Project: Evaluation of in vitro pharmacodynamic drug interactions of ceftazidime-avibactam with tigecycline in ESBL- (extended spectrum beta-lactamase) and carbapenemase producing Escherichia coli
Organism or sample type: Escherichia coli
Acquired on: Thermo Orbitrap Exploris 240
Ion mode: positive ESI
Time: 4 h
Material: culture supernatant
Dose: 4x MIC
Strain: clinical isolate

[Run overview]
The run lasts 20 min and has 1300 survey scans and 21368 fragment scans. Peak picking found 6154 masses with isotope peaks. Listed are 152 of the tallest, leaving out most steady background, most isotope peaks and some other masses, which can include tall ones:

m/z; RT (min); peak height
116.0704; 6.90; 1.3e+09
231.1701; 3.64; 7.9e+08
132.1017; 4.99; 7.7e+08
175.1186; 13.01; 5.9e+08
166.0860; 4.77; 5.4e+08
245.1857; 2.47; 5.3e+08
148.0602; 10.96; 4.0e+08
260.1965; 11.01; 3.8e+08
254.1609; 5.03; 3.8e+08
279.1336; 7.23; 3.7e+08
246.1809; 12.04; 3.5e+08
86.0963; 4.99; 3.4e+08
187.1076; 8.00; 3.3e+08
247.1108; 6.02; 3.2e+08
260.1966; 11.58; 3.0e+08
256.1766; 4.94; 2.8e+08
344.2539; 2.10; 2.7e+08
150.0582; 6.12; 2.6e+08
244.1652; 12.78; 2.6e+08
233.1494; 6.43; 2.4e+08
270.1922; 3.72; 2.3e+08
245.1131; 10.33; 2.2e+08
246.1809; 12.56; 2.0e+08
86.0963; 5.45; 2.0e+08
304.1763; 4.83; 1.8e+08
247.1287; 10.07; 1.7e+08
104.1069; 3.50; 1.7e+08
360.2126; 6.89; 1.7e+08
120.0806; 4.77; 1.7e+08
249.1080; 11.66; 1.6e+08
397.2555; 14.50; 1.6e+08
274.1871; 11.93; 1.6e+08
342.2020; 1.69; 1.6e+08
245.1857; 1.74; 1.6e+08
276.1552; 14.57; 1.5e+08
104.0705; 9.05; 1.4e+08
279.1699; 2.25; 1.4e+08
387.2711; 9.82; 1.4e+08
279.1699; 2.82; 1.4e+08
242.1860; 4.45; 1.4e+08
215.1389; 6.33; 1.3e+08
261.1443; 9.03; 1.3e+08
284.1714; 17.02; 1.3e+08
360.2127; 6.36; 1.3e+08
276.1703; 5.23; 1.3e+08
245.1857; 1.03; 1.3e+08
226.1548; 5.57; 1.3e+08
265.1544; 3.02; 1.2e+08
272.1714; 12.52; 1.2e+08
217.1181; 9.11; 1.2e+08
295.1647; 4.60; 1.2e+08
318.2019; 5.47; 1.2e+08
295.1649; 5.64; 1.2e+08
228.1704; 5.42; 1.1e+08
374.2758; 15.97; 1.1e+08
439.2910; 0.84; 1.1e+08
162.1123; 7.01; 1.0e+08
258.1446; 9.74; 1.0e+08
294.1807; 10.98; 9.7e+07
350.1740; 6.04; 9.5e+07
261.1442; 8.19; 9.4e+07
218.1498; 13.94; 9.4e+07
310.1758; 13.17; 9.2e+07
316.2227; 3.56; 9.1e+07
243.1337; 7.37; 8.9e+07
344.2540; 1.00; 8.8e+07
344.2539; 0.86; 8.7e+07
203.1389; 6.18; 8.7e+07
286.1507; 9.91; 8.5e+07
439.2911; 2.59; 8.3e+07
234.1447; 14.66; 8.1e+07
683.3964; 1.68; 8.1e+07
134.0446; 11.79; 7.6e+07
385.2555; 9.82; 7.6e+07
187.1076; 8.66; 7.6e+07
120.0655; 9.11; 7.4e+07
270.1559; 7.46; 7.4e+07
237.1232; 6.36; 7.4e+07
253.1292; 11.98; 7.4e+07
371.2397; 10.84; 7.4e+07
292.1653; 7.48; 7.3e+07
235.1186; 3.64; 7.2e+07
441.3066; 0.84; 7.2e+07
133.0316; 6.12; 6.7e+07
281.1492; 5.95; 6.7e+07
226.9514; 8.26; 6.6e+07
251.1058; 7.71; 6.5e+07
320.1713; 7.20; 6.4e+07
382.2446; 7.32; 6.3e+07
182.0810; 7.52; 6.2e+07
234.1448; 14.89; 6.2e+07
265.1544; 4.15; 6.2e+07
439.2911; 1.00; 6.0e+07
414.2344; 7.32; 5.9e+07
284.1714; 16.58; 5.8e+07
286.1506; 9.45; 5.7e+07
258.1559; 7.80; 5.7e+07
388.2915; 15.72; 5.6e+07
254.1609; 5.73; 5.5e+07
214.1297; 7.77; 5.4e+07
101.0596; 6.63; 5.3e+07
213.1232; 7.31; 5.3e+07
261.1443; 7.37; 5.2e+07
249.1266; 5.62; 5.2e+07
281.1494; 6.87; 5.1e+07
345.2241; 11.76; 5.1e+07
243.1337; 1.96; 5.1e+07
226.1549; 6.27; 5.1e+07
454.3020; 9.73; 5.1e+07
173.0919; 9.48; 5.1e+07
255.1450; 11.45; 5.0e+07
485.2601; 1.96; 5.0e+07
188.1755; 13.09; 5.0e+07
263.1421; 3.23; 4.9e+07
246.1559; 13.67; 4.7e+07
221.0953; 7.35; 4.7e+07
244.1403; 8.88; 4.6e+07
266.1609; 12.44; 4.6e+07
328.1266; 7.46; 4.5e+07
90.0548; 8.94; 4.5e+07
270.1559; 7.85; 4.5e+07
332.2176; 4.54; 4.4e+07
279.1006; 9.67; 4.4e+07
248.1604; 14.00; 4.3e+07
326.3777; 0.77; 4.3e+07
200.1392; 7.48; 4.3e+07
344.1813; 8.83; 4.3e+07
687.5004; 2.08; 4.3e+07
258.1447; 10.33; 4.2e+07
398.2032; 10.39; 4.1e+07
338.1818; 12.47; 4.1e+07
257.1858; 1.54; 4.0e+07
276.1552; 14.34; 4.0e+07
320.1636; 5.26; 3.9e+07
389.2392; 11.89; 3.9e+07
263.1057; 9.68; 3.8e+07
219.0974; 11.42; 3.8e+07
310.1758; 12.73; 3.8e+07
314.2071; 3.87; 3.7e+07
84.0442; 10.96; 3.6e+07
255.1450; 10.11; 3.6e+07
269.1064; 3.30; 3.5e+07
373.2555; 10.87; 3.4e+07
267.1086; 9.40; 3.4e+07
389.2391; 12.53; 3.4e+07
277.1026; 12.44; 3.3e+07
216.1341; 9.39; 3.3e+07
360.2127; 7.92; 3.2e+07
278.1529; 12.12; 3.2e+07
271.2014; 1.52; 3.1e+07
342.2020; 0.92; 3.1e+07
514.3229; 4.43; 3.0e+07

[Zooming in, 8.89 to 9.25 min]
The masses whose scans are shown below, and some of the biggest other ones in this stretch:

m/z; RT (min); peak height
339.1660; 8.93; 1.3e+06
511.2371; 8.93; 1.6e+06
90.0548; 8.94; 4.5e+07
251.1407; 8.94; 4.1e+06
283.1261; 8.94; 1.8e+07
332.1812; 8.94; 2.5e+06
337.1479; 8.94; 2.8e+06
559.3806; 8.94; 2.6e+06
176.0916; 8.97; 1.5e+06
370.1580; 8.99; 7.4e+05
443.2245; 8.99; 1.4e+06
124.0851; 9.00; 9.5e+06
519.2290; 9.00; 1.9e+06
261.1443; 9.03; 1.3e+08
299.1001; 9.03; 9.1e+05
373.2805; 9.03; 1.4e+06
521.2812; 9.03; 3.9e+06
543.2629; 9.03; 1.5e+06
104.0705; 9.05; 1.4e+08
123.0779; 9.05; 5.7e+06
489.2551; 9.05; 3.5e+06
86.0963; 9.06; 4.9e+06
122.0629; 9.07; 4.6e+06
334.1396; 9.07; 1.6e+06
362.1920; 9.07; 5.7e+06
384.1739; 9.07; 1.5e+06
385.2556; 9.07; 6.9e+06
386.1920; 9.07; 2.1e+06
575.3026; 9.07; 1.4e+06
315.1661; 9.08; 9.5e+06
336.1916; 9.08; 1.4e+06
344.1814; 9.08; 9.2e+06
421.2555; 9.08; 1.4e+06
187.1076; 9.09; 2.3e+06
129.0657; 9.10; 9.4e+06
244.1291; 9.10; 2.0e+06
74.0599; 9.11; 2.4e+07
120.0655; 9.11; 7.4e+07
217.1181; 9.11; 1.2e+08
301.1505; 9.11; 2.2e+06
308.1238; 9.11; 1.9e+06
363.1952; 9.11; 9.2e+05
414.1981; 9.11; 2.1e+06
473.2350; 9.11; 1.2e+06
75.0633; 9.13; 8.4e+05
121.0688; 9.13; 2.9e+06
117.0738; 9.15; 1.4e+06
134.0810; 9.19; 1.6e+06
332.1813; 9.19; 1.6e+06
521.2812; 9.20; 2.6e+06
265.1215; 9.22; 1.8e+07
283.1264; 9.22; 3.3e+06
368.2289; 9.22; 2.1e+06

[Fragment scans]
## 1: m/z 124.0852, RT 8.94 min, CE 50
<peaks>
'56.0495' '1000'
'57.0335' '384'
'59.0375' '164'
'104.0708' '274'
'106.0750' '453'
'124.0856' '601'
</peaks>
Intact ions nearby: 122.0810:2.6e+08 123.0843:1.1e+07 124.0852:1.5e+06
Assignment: Losses from the precursor: H2O to 106.0750. Fragments with one fitting formula: 56.0495 C3H6N+. Formula: undetermined. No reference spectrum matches.

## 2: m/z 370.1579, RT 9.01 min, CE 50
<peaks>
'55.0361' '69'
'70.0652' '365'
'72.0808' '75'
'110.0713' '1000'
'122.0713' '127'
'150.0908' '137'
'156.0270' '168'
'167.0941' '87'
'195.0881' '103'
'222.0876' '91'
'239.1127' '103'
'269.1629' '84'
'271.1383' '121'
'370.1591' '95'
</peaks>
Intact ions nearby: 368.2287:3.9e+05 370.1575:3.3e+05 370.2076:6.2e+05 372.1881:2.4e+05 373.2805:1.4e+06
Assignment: Ion formula probably C14H25N3NaO7+. (p = 0.69) The spectrum may be mixed.
Assigned peaks:
- 370.1591 C14H25N3NaO7+ (precursor)
- 239.1127 C9H19O7+ (loss of C5H6N3Na)
- 195.0881 C10H13NO3+•
- 156.0270 C4H7NNaO4+
- 150.0908 C9H12NO+
- 122.0713 C6H8N3+
- 110.0713 C5H8N3+
- 72.0808 C4H10N+
- 70.0652 C4H8N+

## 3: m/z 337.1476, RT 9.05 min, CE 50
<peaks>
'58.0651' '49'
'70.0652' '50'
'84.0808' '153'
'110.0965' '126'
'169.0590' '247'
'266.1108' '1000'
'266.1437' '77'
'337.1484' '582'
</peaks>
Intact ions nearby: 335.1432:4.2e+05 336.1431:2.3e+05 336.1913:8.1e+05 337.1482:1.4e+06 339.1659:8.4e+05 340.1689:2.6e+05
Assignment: Ion C13H22N4NaO5+, likely [M+Na]+ of C13H22N4O5; structure open. (p = 0.99). Likely class: Polypeptides.
Candidates for C13H22N4O5 [M+Na]+, with the chance of each:
- CC(NC(=O)C1CCCN1C(=O)C(C)NC(=O)CN)C(=O)O (0.22)
- CC(N)C(=O)NCC(=O)N1CCCC1C(=O)NC(C)C(=O)O (in silico) (0.04)
- other (0.74)
Assigned peaks:
- 337.1484 C13H22N4NaO5+ (precursor)
- 266.1108 C10H17N3NaO4+ (loss of C3H5NO)
- 169.0590 C5H10N2NaO3+ (loss of C8H12N2O2)
- 110.0965 C7H12N+
- 84.0808 C5H10N+
- 70.0652 C4H8N+
- 58.0651 C3H8N+

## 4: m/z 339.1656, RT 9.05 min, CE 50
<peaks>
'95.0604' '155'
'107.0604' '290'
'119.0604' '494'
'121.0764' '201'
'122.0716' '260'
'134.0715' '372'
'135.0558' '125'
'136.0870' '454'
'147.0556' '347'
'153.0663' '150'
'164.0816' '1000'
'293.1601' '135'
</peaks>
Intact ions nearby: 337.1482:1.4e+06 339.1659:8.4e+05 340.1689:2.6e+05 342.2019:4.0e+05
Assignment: Ion C15H23N4O5+, likely [M+H]+ of C15H22N4O5; structure open. (p = 0.92). Likely class: Carboxylic acids and derivatives.
Assigned peaks:
- 293.1601 C14H21N4O3+ (loss of CH2O2)
- 164.0816 C8H10N3O+ (loss of C7H13NO4)
- 153.0663 C7H9N2O2+ (loss of C8H14N2O3)
- 147.0556 C8H7N2O+ (loss of C7H16N2O4)
- 136.0870 C7H10N3+
- 135.0558 C7H7N2O+
- 134.0715 C7H8N3+
- 122.0716 C6H8N3+
- 121.0764 C7H9N2+
- 119.0604 C7H7N2+
- 107.0604 C6H7N2+
- 95.0604 C5H7N2+

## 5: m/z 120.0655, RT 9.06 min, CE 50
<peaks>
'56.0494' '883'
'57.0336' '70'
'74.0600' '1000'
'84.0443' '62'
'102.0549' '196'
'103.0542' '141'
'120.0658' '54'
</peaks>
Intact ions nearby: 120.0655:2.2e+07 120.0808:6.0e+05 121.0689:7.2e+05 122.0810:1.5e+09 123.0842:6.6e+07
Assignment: Ion C4H10NO3+, likely [M+H]+ of C4H9NO3; structure open. (p = 1.00). Likely class: Carboxylic acids and derivatives.
Candidates for C4H9NO3 [M+H]+, with the chance of each:
- threonine, CC(O)C(N)C(=O)O (0.16)
- other (0.84)
Assigned peaks:
- 120.0658 C4H10NO3+ (precursor)
- 102.0549 C4H8NO2+ (loss of H2O)
- 84.0443 C4H6NO+ (loss of 2 H2O)
- 74.0600 C3H8NO+ (loss of CH2O2)
- 57.0336 C3H5O+ (loss of CH5NO2)
- 56.0494 C3H6N+ (loss of CH2O2 + H2O)

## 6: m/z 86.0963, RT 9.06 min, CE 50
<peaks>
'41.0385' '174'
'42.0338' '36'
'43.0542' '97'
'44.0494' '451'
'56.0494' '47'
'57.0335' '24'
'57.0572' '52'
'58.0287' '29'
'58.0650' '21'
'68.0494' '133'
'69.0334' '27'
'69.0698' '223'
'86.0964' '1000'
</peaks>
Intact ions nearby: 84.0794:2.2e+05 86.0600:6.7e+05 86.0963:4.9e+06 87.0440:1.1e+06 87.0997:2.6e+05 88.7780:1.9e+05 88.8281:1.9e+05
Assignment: Composition C5H12N+; not identified further. May be an in-source fragment. (p = 1.00).
Assigned peaks:
- 86.0964 C5H12N+ (precursor)
- 69.0698 C5H9+ (loss of NH3)
- 58.0650 C3H8N+ (loss of C2H4)
- 56.0494 C3H6N+ (loss of C2H6)
- 44.0494 C2H6N+ (loss of C3H6)
- 43.0542 C3H7+ (loss of C2H5N)
- 42.0338 C2H4N+ (loss of C3H8)
- 41.0385 C3H5+ (loss of C2H7N)

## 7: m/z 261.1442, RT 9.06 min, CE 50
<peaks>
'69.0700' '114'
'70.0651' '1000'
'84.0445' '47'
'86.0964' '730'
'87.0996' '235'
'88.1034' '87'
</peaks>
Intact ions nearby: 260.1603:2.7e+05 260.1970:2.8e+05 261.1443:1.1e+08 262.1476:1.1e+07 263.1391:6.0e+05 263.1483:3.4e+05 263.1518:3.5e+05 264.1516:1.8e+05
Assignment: Ion C11H21N2O5+, likely [M+H]+ of C11H20N2O5; structure open. (p = 0.98). Likely class: Carboxylic acids and derivatives.
Assigned peaks:
- 86.0964 C5H12N+ (loss of C6H9NO5)
- 84.0445 C4H6NO+ (loss of C7H15NO4)
- 70.0651 C4H8N+ (loss of C7H13NO5)
- 69.0700 C5H9+ (loss of C6H12N2O5)

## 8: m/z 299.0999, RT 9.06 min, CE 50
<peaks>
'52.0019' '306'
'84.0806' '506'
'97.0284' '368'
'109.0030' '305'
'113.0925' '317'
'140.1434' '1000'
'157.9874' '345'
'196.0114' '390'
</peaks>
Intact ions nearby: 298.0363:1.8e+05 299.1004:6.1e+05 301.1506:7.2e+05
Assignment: Ion C11H20KN2O5+, likely [M+K]+ of C11H20N2O5; structure open. (p = 0.89). Likely class: Carboxylic acids and derivatives. This ion alone may not settle the call.
Assigned peaks:
- 140.1434 C9H18N+ (loss of C2H2KNO5)
- 109.0030 C4HN2O2+
- 97.0284 C5H5O2+
- 84.0806 C5H10N+

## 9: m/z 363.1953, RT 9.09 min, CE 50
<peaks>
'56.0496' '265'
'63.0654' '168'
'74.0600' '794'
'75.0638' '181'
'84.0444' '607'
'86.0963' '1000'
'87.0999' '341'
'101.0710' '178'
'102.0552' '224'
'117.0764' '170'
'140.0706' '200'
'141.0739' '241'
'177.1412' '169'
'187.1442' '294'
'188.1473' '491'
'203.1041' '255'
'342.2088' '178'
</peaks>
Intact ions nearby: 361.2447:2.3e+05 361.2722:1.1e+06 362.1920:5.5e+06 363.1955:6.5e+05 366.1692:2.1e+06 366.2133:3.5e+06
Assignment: Ion C15H28N3O7+, likely [M+H]+ of C15H27N3O7; structure open. The selected precursor is its M+1 isotope peak. (p = 0.93)

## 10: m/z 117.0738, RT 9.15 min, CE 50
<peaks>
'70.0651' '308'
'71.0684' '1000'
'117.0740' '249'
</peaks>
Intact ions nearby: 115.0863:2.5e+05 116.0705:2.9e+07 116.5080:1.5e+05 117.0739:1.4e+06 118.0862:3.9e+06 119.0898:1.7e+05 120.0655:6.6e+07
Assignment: Composition C5H10NO2+; not identified further. The selected precursor is its M+1 isotope peak.

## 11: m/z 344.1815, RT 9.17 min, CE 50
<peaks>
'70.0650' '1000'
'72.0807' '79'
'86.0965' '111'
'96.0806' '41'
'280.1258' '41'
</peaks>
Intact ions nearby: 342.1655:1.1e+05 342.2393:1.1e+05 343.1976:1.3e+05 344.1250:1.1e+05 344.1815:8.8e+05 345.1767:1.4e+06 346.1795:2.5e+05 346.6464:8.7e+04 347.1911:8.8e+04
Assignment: Tentatively Pro-Glu-Val, CC(C)C(NC(=O)C(CCC(=O)O)NC(=O)C1CCCN1)C(=O)O or a related isomer (C15H25N3O6, [M+H]+). (p = 0.52).
Candidates for C15H25N3O6 [M+H]+, with the chance of each:
- Pro-Glu-Val, CC(C)C(NC(=O)C(CCC(=O)O)NC(=O)C1CCCN1)C(=O)O (0.43)
- other (0.57)
Assigned peaks:
- 96.0806 C6H10N+
- 86.0965 C5H12N+
- 72.0807 C4H10N+
- 70.0650 C4H8N+

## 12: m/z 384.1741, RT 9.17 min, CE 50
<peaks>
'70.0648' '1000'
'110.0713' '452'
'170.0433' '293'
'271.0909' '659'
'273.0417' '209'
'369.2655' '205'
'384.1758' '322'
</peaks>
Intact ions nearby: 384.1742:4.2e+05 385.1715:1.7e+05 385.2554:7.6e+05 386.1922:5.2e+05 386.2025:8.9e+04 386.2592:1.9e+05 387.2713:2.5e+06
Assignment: Ion C15H27N3NaO7+, likely [M+Na]+ of C15H27N3O7; structure open. A better scan would help confirm this. (p = 0.93).
Assigned peaks:
- 384.1758 C15H27N3NaO7+ (precursor)
- 271.0909 C9H16N2NaO6+ (loss of C6H11NO)
- 170.0433 C5H9NNaO4+
- 110.0713 C5H8N3+
- 70.0648 C4H8N+

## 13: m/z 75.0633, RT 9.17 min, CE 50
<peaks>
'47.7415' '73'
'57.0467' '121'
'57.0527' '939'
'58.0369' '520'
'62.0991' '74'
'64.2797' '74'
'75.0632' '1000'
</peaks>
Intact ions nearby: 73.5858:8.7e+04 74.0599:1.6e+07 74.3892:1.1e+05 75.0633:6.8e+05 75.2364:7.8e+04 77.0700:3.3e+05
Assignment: Composition C3H8NO+; not identified further. The selected precursor is its M+1 isotope peak.

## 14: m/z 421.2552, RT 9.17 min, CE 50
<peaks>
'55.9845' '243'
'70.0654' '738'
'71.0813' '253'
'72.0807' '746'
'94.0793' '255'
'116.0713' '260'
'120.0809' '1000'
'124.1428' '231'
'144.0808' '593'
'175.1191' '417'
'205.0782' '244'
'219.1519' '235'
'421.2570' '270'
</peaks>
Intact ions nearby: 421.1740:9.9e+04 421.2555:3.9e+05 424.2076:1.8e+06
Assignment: Ion formula probably C20H33N6O4+. (p = 0.81).
Candidates for C20H32N6O4 [M+H]+, with the chance of each:
- phenylalanylvalylarginine, CC(C)C(NC(=O)C(N)Cc1ccccc1)C(=O)NC(CCCN=C(N)N)C(=O)O (0.17)
- Val-Phe-Arg, CC(C)C(N)C(=O)NC(Cc1ccccc1)C(=O)NC(CCCN=C(N)N)C(=O)O (0.11)
- Phe-Arg-Val, CC(C)C(NC(=O)C(CCCN=C(N)N)NC(=O)C(N)Cc1ccccc1)C(=O)O (0.05)
- other (0.67)
Assigned peaks:
- 421.2570 C20H33N6O4+ (precursor)
- 175.1191 C6H15N4O2+
- 144.0808 C10H10N+
- 120.0809 C8H10N+
- 116.0713 C5H10NO2+
- 72.0807 C4H10N+
- 70.0654 C4H8N+

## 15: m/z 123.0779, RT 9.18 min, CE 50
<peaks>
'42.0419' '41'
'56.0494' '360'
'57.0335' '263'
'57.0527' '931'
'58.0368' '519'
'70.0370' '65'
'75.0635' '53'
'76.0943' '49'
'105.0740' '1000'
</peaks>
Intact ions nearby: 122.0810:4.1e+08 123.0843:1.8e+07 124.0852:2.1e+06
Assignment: Fragments with one fitting formula: 57.0335 C3H5O+, 56.0494 C3H6N+. Formula: undetermined. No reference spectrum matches. The spectrum may be mixed.

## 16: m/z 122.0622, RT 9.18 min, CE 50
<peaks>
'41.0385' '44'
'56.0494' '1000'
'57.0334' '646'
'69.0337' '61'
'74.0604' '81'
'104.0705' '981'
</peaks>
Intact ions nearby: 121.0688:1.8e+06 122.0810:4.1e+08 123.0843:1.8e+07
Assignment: Fragments with one fitting formula: 74.0604 C3H8NO+, 69.0337 C4H5O+. Formula: undetermined. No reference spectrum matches. The spectrum may be mixed.

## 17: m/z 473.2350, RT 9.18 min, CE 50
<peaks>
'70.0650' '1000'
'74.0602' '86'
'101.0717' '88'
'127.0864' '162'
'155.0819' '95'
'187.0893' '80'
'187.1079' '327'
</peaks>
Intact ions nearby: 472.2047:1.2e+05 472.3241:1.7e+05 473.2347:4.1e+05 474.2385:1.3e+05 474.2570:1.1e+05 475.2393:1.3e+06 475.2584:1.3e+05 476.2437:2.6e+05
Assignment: Ion C19H33N6O8+, likely [M+H]+ of C19H32N6O8; structure open. (p = 0.85). Likely class: Polypeptides.
Assigned peaks:
- 187.1079 C8H15N2O3+
- 155.0819 C7H11N2O2+
- 127.0864 C6H11N2O+
- 101.0717 C4H9N2O+
- 74.0602 C3H8NO+
- 70.0650 C4H8N+

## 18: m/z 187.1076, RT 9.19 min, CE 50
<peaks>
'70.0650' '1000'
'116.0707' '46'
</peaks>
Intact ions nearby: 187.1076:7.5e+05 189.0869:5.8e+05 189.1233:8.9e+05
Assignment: Ion C8H15N2O3+, likely [M+H]+ of C8H14N2O3; structure open. (p = 0.85). Likely class: Carboxylic acids and derivatives.
Candidates for C8H14N2O3 [M+H]+, with the chance of each:
- Alanyl-proline, CC(N)C(=O)N1CCCC1C(=O)O (0.38)
- Methyl prolylglycinate, COC(=O)CNC(=O)C1CCCN1 (0.04)
- other (0.58)
Assigned peaks:
- 116.0707 C5H10NO2+ (loss of C3H5NO)
- 70.0650 C4H8N+ (loss of C4H7NO3)

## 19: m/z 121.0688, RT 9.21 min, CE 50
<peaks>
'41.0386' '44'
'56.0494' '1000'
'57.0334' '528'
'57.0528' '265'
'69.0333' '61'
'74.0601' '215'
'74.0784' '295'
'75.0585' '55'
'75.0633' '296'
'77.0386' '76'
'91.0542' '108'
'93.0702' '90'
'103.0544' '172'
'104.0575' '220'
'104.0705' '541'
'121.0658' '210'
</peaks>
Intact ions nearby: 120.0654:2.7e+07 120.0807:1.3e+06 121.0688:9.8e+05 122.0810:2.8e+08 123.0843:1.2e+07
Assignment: Composition C4H10NO3+; not identified further. The selected precursor is its M+1 isotope peak.

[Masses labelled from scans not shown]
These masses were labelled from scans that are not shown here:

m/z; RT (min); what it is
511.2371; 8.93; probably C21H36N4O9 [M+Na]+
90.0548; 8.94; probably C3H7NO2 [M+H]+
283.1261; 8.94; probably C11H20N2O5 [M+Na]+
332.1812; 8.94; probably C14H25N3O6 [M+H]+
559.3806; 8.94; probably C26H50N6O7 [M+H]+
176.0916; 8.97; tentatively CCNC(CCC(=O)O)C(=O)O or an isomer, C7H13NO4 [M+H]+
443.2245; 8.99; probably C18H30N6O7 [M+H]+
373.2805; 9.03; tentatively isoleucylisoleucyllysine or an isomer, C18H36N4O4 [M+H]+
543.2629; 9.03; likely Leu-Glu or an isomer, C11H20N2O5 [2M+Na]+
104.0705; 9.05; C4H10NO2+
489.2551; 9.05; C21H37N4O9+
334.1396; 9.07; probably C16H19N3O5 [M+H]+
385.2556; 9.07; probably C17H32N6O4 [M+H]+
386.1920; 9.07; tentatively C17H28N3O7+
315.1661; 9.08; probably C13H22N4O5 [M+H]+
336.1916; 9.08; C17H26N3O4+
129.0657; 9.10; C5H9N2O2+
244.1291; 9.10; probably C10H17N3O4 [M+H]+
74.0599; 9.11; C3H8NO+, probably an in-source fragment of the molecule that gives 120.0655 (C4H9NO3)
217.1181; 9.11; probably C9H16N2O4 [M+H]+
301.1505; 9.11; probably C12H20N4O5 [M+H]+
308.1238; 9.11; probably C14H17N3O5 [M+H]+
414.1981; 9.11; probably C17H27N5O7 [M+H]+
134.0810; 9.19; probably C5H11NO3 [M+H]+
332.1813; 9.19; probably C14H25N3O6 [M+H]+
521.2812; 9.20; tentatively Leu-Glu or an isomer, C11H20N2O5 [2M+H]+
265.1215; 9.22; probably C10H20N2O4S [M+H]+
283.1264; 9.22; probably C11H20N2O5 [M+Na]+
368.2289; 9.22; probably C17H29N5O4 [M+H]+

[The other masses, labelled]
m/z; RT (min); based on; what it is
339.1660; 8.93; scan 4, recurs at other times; probably C15H22N4O5 [M+H]+ (perhaps background, or a peak's tail)
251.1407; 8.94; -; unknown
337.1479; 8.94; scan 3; probably C13H22N4O5 [M+Na]+
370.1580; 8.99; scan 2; tentatively C14H25N3NaO7+ (the spectrum may be mixed)
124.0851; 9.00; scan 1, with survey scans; probably an isotope peak of 122.0809
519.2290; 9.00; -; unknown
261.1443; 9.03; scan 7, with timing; probably [M+H]+ of the molecule that gives 543.2629 (likely Leu-Glu or an isomer)
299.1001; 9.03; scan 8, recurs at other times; probably C11H20N2O5 [M+K]+ (perhaps background, or a peak's tail)
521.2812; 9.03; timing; probably [2M+H]+ of the molecule that gives 543.2629 (likely Leu-Glu or an isomer)
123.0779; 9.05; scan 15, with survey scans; probably an isotope peak of 122.0809
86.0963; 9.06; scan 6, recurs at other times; C5H12N+ (perhaps background, or a peak's tail)
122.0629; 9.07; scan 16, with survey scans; probably an isotope peak of 120.0655
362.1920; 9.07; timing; probably [M+H]+ of the molecule that gives 384.1739 (C15H27N3O7)
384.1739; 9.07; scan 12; probably C15H27N3O7 [M+Na]+
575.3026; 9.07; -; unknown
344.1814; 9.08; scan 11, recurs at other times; tentatively Pro-Glu-Val or an isomer, C15H25N3O6 [M+H]+ (perhaps background, or a peak's tail)
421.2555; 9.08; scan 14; tentatively C20H33N6O4+
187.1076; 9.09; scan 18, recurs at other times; probably C8H14N2O3 [M+H]+ (perhaps background, or a peak's tail)
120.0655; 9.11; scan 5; probably C4H9NO3 [M+H]+
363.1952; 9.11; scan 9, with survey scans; probably an isotope peak of 362.1920
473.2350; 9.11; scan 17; probably C19H32N6O8 [M+H]+
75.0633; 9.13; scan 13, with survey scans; probably an isotope peak of 74.0599
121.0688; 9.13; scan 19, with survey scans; probably an isotope peak of 120.0655
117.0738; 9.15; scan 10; perhaps an isotope peak of C5H10NO2+

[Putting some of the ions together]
- At 9.03 min, 3 masses probably come from one molecule, likely Leu-Glu or an isomer (C11H20N2O5): 543.2629 [2M+Na]+, 261.1443 [M+H]+ and 521.2812 [2M+H]+.
- At 9.07 min, 2 masses probably come from one molecule, C15H27N3O7: 384.1739 [M+Na]+ and 362.1920 [M+H]+.
- At 9.11 min, 2 masses probably come from one molecule, C4H9NO3: 120.0655 [M+H]+ and 74.0599 fragment.